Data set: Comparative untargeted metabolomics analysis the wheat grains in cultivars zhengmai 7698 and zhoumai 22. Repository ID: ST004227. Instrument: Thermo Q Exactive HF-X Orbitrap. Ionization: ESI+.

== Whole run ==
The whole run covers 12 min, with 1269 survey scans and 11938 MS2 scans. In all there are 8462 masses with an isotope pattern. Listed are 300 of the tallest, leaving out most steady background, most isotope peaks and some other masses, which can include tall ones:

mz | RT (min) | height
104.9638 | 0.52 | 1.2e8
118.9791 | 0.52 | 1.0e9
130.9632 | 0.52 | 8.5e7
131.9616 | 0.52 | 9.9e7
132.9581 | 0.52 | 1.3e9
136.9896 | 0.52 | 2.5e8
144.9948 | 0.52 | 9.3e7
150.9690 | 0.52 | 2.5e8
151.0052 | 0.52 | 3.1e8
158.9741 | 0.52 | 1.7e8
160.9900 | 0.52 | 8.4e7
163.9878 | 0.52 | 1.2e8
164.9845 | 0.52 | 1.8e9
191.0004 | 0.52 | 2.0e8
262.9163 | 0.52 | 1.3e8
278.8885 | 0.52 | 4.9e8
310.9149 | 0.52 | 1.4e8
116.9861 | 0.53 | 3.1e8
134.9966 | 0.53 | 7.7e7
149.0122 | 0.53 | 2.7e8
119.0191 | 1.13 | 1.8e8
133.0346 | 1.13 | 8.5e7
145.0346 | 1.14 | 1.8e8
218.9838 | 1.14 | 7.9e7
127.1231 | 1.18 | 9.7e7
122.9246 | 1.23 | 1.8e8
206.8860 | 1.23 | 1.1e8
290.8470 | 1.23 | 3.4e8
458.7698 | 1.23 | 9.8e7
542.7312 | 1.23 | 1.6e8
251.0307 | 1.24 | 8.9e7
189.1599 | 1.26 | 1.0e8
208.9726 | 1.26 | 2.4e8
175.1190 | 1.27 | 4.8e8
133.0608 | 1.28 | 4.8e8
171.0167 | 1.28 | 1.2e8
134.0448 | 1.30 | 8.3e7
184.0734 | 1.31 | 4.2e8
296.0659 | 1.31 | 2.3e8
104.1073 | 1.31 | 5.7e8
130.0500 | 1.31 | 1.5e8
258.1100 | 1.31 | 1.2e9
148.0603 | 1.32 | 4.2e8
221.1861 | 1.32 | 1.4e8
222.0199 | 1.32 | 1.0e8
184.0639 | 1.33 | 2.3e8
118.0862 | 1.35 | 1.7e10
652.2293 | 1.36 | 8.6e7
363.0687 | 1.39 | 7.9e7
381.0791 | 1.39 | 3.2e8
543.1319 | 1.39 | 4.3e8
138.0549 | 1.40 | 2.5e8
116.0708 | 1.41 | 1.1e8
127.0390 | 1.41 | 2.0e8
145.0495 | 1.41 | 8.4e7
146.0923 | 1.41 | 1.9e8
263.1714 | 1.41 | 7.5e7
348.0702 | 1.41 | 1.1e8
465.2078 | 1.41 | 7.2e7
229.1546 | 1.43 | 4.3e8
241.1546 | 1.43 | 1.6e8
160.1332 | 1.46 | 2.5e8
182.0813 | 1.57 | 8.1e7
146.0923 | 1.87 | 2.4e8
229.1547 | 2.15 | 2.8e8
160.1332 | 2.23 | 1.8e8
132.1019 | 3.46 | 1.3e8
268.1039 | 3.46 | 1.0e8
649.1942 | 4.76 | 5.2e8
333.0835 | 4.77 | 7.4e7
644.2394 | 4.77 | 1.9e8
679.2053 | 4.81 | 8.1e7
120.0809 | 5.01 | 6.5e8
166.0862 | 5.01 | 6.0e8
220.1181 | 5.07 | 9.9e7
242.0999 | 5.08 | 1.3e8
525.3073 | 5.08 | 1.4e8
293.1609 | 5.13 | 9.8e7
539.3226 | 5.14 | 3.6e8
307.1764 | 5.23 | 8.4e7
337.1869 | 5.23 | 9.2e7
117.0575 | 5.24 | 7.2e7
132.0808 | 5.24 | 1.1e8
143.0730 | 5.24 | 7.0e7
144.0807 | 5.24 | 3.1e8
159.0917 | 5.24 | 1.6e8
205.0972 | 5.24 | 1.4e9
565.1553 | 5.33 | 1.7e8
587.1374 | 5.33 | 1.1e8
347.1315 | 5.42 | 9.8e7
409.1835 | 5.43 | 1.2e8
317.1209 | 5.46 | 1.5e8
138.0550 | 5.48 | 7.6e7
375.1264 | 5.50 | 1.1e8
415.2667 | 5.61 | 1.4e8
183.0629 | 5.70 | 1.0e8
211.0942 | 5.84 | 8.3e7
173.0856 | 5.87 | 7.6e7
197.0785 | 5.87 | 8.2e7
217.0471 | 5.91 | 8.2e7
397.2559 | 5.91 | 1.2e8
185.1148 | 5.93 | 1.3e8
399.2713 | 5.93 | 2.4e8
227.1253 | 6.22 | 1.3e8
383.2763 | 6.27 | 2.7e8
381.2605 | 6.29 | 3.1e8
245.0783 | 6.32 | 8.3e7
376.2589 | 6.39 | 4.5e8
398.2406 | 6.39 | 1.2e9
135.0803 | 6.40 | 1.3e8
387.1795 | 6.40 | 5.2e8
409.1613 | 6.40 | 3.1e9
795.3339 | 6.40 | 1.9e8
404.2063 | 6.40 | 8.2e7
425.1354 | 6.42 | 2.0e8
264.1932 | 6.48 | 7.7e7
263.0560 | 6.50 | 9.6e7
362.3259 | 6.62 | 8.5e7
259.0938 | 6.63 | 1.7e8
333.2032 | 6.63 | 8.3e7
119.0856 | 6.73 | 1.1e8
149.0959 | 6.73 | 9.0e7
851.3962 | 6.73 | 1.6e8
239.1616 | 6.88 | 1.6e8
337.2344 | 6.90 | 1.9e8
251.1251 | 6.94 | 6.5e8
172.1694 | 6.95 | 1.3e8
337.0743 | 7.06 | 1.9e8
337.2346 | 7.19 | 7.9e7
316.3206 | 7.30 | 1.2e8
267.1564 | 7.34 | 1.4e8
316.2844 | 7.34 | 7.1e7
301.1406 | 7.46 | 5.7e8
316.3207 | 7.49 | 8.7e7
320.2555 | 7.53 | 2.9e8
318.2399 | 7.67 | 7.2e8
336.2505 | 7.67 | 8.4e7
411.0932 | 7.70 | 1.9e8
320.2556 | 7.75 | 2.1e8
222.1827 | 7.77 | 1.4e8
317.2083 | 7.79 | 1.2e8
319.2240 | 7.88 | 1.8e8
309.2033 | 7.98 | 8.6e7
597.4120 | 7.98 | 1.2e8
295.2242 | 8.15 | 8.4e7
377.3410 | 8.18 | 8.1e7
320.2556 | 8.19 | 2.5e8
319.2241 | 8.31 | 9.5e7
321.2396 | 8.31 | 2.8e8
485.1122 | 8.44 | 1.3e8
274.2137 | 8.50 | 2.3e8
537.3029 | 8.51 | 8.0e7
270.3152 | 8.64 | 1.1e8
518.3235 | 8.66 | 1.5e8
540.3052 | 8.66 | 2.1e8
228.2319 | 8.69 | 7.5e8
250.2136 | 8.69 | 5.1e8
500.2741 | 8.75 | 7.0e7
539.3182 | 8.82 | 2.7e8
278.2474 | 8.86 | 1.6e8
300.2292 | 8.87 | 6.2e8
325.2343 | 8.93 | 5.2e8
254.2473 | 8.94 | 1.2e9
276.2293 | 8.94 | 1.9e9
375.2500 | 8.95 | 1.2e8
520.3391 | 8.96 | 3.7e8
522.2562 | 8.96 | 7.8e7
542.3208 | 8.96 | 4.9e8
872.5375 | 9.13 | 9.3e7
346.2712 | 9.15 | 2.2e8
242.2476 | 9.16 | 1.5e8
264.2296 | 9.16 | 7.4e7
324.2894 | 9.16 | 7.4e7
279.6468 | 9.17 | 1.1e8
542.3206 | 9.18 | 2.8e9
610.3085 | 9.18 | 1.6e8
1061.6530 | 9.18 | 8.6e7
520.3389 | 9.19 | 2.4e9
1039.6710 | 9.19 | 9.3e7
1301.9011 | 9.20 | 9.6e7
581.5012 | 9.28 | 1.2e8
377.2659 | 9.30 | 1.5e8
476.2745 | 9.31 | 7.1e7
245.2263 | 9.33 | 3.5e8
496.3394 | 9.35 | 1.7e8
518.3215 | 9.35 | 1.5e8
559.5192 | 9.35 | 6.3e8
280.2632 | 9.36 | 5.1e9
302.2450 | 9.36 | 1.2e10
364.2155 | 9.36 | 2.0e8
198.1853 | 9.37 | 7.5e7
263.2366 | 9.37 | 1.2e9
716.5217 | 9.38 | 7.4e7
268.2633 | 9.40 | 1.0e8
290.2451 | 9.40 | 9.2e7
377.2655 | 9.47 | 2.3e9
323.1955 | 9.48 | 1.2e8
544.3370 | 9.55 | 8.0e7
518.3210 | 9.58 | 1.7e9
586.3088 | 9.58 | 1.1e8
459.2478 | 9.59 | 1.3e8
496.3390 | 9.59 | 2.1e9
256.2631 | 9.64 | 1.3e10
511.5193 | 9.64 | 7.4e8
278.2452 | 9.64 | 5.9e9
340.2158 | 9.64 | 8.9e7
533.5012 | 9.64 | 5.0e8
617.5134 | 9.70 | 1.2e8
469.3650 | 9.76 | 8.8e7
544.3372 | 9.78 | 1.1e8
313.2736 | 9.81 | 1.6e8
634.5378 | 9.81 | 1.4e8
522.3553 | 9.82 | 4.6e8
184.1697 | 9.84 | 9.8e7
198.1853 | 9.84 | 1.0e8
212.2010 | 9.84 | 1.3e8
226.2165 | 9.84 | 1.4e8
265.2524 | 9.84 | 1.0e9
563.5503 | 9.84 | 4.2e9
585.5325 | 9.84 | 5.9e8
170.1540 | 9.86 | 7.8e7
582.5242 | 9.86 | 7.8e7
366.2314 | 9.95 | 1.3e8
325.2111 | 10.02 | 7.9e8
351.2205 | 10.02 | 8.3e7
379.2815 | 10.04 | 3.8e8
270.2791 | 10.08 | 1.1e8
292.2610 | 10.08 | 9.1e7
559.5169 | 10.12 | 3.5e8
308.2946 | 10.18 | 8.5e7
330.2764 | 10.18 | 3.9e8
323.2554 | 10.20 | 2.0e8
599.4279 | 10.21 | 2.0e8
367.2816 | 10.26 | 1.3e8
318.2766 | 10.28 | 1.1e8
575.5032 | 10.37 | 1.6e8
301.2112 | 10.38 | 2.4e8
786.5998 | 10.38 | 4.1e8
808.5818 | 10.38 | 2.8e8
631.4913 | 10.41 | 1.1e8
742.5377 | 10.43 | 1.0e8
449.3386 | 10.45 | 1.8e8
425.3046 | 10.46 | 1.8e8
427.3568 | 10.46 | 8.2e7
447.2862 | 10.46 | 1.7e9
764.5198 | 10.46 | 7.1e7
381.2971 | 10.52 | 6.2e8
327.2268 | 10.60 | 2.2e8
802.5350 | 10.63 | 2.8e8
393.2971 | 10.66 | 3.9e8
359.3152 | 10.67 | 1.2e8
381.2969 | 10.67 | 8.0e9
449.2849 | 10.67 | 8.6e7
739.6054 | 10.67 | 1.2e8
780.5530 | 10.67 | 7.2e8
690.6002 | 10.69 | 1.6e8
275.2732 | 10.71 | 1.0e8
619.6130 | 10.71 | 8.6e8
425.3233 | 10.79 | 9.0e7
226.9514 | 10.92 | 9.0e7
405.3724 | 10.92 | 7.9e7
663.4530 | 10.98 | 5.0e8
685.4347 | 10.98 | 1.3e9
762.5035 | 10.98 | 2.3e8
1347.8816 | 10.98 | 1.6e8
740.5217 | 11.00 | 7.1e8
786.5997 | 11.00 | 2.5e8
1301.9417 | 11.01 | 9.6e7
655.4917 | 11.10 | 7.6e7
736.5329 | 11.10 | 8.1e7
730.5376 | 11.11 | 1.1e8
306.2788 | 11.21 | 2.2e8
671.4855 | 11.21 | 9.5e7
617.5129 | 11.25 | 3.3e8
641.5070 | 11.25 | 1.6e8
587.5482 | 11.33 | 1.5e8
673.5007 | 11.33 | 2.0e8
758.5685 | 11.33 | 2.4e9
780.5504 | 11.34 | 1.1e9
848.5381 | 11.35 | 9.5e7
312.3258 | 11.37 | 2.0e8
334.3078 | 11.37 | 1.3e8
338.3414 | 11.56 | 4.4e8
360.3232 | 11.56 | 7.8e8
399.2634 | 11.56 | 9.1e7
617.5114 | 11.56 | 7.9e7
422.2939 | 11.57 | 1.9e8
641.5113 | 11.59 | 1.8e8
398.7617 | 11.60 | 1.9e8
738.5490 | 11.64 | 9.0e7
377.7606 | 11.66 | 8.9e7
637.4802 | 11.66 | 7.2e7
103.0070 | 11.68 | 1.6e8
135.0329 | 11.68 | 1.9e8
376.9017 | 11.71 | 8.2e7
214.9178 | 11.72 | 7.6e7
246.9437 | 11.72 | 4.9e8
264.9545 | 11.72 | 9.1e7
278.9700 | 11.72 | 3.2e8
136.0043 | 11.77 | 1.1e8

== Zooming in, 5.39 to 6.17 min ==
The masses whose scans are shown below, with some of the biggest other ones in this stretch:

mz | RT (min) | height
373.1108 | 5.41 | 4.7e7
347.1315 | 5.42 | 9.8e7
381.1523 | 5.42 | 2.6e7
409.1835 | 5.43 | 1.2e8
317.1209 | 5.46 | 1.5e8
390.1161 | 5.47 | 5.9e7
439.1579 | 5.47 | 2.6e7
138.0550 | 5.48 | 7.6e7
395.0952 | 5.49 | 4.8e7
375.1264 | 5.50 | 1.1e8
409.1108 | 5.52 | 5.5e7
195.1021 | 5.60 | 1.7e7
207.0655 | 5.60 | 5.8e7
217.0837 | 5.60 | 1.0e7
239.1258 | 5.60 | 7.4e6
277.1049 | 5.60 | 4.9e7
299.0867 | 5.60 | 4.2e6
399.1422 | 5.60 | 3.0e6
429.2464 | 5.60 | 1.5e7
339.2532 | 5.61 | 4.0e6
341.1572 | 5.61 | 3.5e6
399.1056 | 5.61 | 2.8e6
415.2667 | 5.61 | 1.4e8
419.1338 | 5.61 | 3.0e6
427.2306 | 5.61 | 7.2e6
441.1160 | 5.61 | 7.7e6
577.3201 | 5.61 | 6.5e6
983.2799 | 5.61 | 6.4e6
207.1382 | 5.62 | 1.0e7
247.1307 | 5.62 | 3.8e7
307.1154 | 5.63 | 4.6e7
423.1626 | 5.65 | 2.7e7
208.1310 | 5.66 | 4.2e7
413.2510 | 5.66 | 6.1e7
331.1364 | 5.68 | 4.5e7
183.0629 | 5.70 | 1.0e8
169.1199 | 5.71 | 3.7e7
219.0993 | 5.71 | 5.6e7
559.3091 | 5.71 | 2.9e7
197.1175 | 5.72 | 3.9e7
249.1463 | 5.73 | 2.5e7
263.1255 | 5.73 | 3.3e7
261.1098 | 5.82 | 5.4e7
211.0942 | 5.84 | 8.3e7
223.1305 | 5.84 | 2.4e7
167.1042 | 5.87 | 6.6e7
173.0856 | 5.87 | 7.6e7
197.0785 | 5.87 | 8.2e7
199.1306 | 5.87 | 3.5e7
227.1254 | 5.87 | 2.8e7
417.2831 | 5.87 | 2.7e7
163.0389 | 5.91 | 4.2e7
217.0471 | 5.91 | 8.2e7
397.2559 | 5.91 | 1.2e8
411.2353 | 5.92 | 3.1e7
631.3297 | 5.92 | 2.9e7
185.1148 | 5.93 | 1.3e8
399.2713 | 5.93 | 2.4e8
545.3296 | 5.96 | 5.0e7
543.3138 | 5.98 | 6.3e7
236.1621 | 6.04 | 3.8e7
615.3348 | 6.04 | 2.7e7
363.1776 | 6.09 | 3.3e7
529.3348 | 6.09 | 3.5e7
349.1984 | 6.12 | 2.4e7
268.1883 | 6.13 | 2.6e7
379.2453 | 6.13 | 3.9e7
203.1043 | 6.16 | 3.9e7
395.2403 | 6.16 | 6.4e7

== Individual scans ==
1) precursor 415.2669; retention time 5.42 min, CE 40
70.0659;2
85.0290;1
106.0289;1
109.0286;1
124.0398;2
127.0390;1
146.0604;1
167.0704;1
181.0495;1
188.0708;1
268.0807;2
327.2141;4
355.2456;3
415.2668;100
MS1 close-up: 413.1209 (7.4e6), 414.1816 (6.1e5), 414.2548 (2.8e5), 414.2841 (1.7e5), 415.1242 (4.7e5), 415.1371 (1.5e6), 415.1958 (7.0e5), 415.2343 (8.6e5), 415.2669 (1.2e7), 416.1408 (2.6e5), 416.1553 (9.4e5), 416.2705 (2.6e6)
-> Losses from the precursor: C2H4O2 to 355.2456. By mass alone: 124.0398 C6H6NO2+, 109.0286 C6H5O2+, 85.0290 C4H5O2+, 70.0659 C4H8N+.

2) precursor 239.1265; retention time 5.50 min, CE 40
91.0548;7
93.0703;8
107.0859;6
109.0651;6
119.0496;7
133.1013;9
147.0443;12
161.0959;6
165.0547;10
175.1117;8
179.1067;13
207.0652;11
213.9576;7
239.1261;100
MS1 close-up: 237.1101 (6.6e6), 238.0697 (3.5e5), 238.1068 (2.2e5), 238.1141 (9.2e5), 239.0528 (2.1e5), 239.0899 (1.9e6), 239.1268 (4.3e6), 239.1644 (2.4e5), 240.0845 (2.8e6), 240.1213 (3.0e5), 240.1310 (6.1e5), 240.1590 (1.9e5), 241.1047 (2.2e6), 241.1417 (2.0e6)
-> Losses from the precursor: C2H4O2 to 179.1067, CH2O2 + H2O to 175.1117. By mass alone: 133.1013 C10H13+, 109.0651 C7H9O+, 107.0859 C8H11+, 93.0703 C7H9+, 91.0548 C7H7+.

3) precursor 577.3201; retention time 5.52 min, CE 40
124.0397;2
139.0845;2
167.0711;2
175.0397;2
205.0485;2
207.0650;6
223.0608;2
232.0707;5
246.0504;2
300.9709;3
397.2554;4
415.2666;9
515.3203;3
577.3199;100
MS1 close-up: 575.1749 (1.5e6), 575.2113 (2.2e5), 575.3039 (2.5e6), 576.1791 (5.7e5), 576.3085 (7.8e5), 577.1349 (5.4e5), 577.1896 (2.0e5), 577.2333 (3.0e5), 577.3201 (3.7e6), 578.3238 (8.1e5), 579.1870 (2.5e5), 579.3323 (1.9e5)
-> Losses from the precursor: C6H10O5 to 415.2666. By mass alone: 124.0397 C6H6NO2+.

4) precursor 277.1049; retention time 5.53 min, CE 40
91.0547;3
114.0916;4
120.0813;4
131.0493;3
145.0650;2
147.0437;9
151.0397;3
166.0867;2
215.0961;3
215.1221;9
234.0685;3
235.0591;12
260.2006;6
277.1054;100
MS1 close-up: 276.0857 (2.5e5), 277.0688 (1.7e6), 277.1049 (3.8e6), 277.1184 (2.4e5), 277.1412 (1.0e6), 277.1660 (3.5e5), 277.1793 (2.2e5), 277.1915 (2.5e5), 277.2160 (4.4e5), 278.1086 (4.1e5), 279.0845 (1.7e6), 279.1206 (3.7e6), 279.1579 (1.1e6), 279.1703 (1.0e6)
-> Losses from the precursor: C3H6 to 235.0591. By mass alone: 120.0813 C8H10N+, 114.0916 C6H12NO+, 91.0547 C7H7+. The spectrum may be mixed.

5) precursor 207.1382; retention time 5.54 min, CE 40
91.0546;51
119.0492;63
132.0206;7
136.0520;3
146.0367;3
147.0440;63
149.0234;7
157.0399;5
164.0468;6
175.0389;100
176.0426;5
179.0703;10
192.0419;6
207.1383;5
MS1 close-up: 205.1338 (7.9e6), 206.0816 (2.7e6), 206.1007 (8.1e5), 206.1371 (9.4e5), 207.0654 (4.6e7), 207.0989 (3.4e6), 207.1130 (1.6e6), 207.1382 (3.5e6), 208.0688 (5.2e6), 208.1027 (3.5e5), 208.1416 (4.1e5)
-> Best ion formula, uncertain: C13H19O2+. The spectrum may be mixed.

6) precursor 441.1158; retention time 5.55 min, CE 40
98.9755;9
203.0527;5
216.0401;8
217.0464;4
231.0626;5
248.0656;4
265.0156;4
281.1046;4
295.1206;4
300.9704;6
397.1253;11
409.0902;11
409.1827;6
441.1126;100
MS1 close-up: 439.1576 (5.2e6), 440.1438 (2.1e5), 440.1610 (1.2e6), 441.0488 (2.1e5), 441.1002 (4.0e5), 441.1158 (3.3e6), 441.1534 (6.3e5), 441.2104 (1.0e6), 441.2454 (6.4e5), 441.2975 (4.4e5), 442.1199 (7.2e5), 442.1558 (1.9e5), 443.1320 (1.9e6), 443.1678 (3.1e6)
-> Losses from the precursor: CH4O to 409.0902. The spectrum may be mixed.

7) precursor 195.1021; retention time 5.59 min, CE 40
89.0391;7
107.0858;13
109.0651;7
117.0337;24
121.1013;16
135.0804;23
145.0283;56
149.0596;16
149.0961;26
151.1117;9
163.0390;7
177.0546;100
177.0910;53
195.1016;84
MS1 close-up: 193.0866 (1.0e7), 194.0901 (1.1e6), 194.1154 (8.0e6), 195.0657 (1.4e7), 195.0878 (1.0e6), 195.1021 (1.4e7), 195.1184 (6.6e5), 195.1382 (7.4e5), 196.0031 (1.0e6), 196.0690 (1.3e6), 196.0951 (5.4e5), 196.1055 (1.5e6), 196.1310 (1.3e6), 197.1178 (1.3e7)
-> Ion C11H15O3+, likely [M+H]+ of C11H14O3; structure open. Estimated probability 0.72. The spectrum may be mixed.
Peak assignments:
89.0391 C7H5+ loss of C4H10O3
107.0858 C8H11+ loss of C3H4O3
109.0651 C7H9O+ loss of C4H6O2
117.0337 C8H5O+
121.1013 C9H13+ loss of C2H2O3
135.0804 C9H11O+ loss of C2H4O2
149.0596 C9H9O2+ loss of C2H6O
149.0961 C10H13O+ loss of CH2O2
151.1117 C10H15O+ loss of CO2
177.0910 C11H13O2+ loss of H2O
195.1016 C11H15O3+ precursor

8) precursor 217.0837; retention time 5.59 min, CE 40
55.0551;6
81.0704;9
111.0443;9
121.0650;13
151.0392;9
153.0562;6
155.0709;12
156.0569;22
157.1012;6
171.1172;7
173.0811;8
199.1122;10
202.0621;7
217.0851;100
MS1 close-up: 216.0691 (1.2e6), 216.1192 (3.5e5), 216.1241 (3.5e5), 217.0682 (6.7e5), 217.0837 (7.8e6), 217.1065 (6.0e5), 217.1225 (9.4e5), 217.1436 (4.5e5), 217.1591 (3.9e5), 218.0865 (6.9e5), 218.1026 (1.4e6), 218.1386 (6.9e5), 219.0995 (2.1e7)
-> Elutes with scan 7, and together they fit one molecule, C11H14O3, as [M+H]+ there and [M+Na]+ here. So this ion is probably C11H14NaO3+.
Peak assignments:
55.0551 C4H7+ loss of C7H7NaO3
81.0704 C6H9+ loss of C5H5NaO3
111.0443 C6H7O2+ loss of C5H7NaO
121.0650 C8H9O+ loss of C3H5NaO2
151.0392 C8H7O3+ loss of C3H7Na
155.0709 C8H11O3+ loss of C3H3Na
217.0851 C11H14NaO3+ precursor

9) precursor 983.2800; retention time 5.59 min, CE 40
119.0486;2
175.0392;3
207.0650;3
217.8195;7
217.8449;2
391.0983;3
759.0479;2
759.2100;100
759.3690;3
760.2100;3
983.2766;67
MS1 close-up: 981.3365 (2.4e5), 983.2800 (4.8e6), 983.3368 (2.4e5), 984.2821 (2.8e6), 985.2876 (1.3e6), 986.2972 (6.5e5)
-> Ion C45H52NaO23+, likely [M+Na]+ of C45H52O23; structure open. Estimated probability 0.89. Class: Cinnamic acids and derivatives.
Peak assignments:
759.2100 C34H40NaO18+
983.2766 C45H52NaO23+ precursor
Structure candidates for C45H52O23 [M+Na]+, most likely first:
0.29 COc1cc(C=CC(=O)OC2OC(COC3OC(CO)C(O)C(O)C3OC(=O)C=Cc3cc(OC)c(O)c(OC)c3)C(O)C(O)C2OC(=O)C=Cc2cc(OC)c(O)c(OC)c2)cc(OC)c1O
0.05 COc1cc(C=CC(=O)OCC2OC(OC3(CO)OC(CO)C(OC(=O)C=Cc4cc(OC)c(O)c(OC)c4)C3OC(=O)C=Cc3cc(OC)c(O)c(OC)c3)C(O)C(O)C2O)cc(OC)c1O
0.04 COc1cc(C=CC(=O)OCC2OC(OCC3OC(OC(=O)C=Cc4cc(OC)c(O)c(OC)c4)C(OC(=O)C=Cc4cc(OC)c(O)c(OC)c4)C(O)C3O)C(O)C(O)C2O)cc(OC)c1O
0.03 COc1cc(C=CC(=O)OCC2OC(OC3(CO)OC(COC(=O)C=Cc4cc(OC)c(O)c(OC)c4)C(O)C3OC(=O)C=Cc3cc(OC)c(O)c(OC)c3)C(O)C(O)C2O)cc(OC)c1O
0.59 none of these

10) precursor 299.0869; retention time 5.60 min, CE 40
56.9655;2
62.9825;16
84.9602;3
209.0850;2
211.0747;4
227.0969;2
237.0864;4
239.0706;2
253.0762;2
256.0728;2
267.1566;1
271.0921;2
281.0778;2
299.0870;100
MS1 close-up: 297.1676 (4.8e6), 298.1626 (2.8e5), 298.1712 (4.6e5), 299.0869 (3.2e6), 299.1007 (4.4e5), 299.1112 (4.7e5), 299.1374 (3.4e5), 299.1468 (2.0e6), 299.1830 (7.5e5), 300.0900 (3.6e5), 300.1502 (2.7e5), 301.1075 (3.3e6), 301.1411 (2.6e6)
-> No annotation. The spectrum may be mixed.

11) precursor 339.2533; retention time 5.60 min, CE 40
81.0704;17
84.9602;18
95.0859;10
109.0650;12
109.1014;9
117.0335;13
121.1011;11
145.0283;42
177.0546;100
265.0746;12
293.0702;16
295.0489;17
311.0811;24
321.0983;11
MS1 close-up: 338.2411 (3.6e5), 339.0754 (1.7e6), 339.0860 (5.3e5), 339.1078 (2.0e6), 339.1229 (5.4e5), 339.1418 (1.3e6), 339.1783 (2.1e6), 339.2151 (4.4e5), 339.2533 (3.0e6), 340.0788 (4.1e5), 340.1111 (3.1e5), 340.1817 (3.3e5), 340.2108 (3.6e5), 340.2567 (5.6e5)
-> The ion is C20H35O4+. Another ion of the same compound would help confirm this. The spectrum may be mixed.

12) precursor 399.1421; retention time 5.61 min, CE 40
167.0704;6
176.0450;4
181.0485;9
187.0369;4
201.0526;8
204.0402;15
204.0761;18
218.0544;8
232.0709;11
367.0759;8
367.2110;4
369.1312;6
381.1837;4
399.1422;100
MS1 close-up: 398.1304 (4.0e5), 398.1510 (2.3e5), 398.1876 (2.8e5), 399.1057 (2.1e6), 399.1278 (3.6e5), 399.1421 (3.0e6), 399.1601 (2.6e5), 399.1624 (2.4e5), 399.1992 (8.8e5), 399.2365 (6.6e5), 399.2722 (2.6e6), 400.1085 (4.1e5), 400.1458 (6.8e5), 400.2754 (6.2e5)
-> Ion C20H24NaO7+, likely [M+Na]+ of C20H24O7; structure open. Estimated probability 0.86. The spectrum may be mixed.
Peak assignments:
167.0704 C9H11O3+
176.0450 C8H9NaO3+•
181.0485 C7H10NaO4+
187.0369 C9H8NaO3+
201.0526 C10H10NaO3+ loss of C10H14O4
204.0402 C9H9NaO4+•
204.0761 C10H13NaO3+•
218.0544 C10H11NaO4+•
232.0709 C11H13NaO4+•
369.1312 C19H22NaO6+ loss of CH2O
399.1422 C20H24NaO7+ precursor

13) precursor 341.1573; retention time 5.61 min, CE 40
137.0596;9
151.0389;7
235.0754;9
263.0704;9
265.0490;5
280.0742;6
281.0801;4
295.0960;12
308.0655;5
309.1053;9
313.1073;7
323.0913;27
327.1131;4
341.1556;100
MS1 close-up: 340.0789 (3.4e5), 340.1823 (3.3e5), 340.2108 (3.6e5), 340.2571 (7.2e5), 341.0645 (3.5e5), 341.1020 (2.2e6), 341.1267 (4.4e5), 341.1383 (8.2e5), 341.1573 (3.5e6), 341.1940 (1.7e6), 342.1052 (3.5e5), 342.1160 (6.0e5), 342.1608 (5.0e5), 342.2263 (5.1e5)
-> Reads as calcium adduct ion (CaC15H29N2O2S+). Estimated probability 0.52. The spectrum may be mixed.

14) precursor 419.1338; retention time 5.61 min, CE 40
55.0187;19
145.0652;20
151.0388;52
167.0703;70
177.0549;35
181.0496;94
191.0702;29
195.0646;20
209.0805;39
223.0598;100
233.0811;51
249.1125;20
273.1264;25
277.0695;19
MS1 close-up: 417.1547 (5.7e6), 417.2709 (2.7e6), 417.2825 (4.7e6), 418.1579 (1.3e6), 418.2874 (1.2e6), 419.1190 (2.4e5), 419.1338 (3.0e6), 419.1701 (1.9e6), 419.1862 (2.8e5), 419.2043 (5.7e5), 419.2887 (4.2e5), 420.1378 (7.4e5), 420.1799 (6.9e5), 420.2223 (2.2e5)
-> Ion C21H23O9+, likely [M+H]+ of C21H22O9; structure open. Estimated probability 0.76. The spectrum may be mixed.
Peak assignments:
55.0187 C3H3O+
145.0652 C10H9O+
151.0388 C8H7O3+
167.0703 C9H11O3+
177.0549 C10H9O3+
181.0496 C9H9O4+
191.0702 C11H11O3+
209.0805 C11H13O4+
223.0598 C11H11O5+ loss of C10H12O4
233.0811 C13H13O4+ loss of C8H10O5
249.1125 C14H17O4+ loss of C7H6O5

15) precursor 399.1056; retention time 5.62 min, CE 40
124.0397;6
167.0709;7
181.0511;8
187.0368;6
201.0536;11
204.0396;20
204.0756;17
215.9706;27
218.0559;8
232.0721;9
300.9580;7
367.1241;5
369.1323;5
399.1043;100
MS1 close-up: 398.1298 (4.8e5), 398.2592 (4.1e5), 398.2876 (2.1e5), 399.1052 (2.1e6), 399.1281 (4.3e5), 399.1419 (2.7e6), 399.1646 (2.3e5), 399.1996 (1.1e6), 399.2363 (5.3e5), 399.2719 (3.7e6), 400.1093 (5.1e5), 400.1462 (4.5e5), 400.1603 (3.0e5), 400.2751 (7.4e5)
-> By mass alone: 124.0397 C6H6NO2+. The spectrum may be mixed.

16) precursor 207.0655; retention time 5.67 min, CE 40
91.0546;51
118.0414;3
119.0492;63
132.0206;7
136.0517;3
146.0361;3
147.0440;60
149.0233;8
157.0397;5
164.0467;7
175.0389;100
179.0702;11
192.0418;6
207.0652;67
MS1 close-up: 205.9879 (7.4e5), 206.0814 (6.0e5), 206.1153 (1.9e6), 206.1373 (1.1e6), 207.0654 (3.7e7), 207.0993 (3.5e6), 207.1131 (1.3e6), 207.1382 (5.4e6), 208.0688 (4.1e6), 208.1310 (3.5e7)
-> The ion is C11H11O4+. Estimated probability 1.00. Class: Cinnamic acids and derivatives.
Peak assignments:
91.0546 C7H7+ loss of C4H4O4
119.0492 C8H7O+ loss of C3H4O3
147.0440 C9H7O2+ loss of C2H4O2
149.0233 C8H5O3+ loss of C3H6O
175.0389 C10H7O3+ loss of CH4O
179.0702 C10H11O3+ loss of CO
207.0652 C11H11O4+ precursor

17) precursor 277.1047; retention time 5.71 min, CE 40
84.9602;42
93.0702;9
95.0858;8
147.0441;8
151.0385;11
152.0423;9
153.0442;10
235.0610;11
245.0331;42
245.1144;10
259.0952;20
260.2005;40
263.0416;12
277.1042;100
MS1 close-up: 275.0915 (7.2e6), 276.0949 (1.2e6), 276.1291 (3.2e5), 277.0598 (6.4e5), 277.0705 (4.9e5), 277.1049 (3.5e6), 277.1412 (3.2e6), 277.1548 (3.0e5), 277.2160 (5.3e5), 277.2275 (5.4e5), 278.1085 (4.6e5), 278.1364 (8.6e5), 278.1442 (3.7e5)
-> Losses from the precursor: H2O to 259.0952. By mass alone: 95.0858 C7H11+, 93.0702 C7H9+. The spectrum may be mixed.

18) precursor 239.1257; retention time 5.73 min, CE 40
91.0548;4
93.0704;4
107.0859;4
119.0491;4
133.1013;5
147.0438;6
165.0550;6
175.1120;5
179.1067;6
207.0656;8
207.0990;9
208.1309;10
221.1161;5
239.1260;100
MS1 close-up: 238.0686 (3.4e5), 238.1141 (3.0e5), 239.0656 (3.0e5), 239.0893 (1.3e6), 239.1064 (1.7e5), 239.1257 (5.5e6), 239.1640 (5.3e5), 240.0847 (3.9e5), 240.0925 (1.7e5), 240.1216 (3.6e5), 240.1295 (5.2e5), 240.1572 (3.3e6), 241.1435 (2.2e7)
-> Ion C11H20NaO4+, likely [M+Na]+ of C11H20O4; structure open. Another ion of the same compound would help confirm this. Estimated probability 0.75.
Peak assignments:
91.0548 C7H7+
93.0704 C7H9+
107.0859 C8H11+
119.0491 C8H7O+
133.1013 C10H13+
179.1067 C11H15O2+
207.0990 C10H16NaO3+ loss of CH4O
221.1161 C11H18NaO3+ loss of H2O
239.1260 C11H20NaO4+ precursor

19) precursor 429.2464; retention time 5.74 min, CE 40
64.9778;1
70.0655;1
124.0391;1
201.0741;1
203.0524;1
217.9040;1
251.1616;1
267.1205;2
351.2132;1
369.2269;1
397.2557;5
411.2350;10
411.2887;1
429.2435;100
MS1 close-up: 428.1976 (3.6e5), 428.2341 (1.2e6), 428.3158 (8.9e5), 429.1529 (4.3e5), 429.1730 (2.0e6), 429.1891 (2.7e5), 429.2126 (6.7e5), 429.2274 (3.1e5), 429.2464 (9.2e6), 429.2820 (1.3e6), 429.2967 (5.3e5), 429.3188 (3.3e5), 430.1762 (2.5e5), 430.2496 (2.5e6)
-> Losses from the precursor: C2H4O2 to 369.2269. By mass alone: 70.0655 C4H8N+.

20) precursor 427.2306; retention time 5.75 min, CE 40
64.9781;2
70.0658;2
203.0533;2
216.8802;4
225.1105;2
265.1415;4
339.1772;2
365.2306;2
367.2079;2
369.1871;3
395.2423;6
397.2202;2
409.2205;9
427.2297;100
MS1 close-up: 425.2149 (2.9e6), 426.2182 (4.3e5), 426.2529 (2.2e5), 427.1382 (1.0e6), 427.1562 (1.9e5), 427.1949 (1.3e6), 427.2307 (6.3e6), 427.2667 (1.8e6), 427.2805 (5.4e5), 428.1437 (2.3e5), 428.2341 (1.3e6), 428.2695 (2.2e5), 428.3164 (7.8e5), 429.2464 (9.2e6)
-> Losses from the precursor: H2O to 409.2205, CH2O to 397.2202. By mass alone: 70.0658 C4H8N+.

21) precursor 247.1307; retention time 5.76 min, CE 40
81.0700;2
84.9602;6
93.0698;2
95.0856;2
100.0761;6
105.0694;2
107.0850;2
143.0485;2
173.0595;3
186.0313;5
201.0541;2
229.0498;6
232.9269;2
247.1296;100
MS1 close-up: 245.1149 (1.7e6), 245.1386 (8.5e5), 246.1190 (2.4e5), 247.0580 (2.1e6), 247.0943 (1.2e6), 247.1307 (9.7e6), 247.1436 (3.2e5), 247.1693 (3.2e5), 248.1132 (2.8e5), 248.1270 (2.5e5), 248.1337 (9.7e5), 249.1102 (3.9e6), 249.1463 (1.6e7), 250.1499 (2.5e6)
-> Best ion formula, uncertain: C13H20NaO3+.

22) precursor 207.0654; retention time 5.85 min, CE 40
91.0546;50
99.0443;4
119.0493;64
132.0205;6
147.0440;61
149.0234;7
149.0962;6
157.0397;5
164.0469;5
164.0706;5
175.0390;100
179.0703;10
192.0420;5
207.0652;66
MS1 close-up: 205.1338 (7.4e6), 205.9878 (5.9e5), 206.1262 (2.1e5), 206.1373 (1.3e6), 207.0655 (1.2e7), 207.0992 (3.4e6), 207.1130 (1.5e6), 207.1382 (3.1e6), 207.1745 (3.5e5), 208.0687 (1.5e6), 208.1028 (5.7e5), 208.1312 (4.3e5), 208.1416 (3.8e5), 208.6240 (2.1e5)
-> The ion is C11H11O4+. Estimated probability 1.00. Class: Cinnamic acids and derivatives.
Peak assignments:
91.0546 C7H7+ loss of C4H4O4
99.0443 C5H7O2+ loss of C6H4O2
119.0493 C8H7O+ loss of C3H4O3
147.0440 C9H7O2+ loss of C2H4O2
149.0234 C8H5O3+ loss of C3H6O
175.0390 C10H7O3+ loss of CH4O
179.0703 C10H11O3+ loss of CO
207.0652 C11H11O4+ precursor

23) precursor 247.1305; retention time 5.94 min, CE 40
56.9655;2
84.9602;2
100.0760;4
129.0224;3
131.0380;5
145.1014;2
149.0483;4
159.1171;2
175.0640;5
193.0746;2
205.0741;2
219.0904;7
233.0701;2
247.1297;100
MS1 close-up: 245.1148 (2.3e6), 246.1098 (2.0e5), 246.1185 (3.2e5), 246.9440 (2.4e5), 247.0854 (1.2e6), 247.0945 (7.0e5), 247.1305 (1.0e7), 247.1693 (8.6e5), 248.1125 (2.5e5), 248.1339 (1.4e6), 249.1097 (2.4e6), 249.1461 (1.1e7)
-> Ion C13H20NaO3+, likely [M+Na]+ of C13H20O3; structure open.

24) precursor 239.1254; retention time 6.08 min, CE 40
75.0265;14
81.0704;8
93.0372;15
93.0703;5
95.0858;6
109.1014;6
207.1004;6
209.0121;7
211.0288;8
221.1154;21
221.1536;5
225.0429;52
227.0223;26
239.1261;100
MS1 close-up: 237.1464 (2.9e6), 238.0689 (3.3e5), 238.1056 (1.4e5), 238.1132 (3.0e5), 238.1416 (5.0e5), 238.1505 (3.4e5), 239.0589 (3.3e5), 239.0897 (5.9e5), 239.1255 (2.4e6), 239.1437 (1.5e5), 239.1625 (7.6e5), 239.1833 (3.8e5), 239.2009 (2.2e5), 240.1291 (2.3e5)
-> Ion C11H20NaO4+, likely [M+Na]+ of C11H20O4; structure open.

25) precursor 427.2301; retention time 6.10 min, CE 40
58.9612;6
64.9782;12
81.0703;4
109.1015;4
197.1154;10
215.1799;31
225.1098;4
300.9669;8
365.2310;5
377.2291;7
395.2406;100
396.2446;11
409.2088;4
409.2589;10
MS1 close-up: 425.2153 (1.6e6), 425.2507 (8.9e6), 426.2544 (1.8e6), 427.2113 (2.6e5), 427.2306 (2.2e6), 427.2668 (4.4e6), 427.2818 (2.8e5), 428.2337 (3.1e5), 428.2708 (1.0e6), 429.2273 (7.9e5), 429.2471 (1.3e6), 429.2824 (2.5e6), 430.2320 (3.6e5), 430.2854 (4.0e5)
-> Best ion formula, uncertain: C20H36NaO8+. The spectrum may be mixed.

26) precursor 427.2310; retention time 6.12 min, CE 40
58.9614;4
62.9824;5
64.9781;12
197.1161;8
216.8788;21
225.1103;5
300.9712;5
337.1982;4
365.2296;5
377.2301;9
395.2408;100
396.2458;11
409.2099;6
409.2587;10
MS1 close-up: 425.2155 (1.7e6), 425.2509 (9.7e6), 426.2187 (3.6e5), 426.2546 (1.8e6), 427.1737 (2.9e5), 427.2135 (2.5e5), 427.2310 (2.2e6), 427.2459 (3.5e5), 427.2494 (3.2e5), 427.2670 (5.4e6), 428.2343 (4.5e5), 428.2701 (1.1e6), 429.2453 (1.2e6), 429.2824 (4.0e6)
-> Best ion formula, uncertain: C20H36NaO8+. The spectrum may be mixed.

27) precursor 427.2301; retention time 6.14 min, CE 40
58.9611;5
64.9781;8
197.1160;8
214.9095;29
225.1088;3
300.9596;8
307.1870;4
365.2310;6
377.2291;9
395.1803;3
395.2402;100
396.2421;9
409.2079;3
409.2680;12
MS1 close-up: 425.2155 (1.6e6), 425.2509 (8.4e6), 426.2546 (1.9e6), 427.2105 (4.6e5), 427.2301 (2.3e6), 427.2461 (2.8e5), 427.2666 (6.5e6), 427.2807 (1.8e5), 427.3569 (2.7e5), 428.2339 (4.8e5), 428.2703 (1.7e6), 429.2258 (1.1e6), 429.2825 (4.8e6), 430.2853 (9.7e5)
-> Best ion formula, uncertain: C20H36NaO8+. The spectrum may be mixed.

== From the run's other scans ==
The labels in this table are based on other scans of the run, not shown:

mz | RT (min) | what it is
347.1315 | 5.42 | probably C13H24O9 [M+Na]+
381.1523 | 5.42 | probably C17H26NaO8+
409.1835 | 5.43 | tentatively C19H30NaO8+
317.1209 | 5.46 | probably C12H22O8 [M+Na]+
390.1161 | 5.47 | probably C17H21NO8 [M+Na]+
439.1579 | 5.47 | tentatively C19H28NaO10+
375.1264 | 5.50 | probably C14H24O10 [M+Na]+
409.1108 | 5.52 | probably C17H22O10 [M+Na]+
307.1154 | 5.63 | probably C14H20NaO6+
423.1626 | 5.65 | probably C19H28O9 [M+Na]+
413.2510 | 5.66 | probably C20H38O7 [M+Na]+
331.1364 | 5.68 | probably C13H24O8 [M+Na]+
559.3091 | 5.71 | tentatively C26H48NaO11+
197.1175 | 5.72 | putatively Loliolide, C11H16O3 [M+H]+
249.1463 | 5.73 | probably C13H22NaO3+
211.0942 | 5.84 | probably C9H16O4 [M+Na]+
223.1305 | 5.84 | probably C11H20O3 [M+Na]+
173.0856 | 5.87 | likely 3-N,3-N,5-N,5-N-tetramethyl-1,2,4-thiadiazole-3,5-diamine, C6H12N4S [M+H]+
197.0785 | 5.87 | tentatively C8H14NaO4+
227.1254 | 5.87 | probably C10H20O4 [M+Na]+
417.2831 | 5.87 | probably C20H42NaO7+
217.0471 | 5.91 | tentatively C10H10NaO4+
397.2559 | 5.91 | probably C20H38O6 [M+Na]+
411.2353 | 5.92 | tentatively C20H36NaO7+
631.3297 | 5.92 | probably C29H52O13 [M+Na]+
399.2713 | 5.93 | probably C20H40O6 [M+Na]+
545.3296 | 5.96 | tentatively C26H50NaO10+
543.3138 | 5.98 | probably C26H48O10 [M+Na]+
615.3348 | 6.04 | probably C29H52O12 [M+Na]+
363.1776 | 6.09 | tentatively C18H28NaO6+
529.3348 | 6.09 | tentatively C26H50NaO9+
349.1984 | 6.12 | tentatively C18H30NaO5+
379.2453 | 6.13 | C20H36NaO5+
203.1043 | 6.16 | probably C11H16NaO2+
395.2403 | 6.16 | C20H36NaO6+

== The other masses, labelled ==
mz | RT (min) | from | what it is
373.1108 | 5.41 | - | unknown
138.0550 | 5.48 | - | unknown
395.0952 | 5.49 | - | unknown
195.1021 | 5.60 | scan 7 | probably C11H14O3 [M+H]+ (the spectrum may be mixed)
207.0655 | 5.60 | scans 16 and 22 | C11H11O4+
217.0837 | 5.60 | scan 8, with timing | probably [M+Na]+ of the molecule that gives 195.1021 (C11H14O3)
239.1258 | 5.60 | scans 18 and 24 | probably C11H20O4 [M+Na]+
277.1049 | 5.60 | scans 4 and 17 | unknown
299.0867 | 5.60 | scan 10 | unknown
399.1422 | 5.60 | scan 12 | probably C20H24O7 [M+Na]+ (the spectrum may be mixed)
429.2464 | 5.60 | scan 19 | unknown
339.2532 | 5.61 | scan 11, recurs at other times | probably C20H35O4+ (the spectrum may be mixed) (perhaps background, or a peak's tail)
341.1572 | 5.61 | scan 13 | probably a calcium adduct ion
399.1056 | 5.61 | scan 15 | unknown
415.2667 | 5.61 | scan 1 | unknown
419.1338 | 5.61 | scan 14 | probably C21H22O9 [M+H]+ (the spectrum may be mixed)
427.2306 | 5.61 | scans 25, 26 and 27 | tentatively C20H36NaO8+ (the spectrum may be mixed)
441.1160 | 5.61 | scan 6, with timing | probably [M+Na]+ of the molecule that gives 419.1338 (C21H22O9)
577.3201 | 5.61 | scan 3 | unknown
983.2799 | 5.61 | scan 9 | probably C45H52O23 [M+Na]+
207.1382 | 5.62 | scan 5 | tentatively C13H19O2+ (the spectrum may be mixed)
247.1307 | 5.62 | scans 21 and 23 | probably C13H20O3 [M+Na]+
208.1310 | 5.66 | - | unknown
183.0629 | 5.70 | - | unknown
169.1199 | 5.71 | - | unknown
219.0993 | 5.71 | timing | probably [M+Na]+ of the molecule that gives 197.1175 (putatively Loliolide)
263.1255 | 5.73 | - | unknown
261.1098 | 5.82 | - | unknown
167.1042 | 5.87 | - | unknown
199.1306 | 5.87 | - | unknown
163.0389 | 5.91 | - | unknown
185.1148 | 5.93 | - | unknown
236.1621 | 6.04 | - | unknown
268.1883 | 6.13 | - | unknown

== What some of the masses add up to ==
- At 5.60 min, 2 masses probably come from one molecule, C11H14O3: 195.1021 [M+H]+ and 217.0837 [M+Na]+.
- At 5.61 min, 2 masses probably come from one molecule, C21H22O9: 419.1338 [M+H]+ and 441.1160 [M+Na]+.
- At 5.72 min, 2 masses probably come from one molecule, putatively Loliolide (C11H16O3): 197.1175 [M+H]+ and 219.0993 [M+Na]+.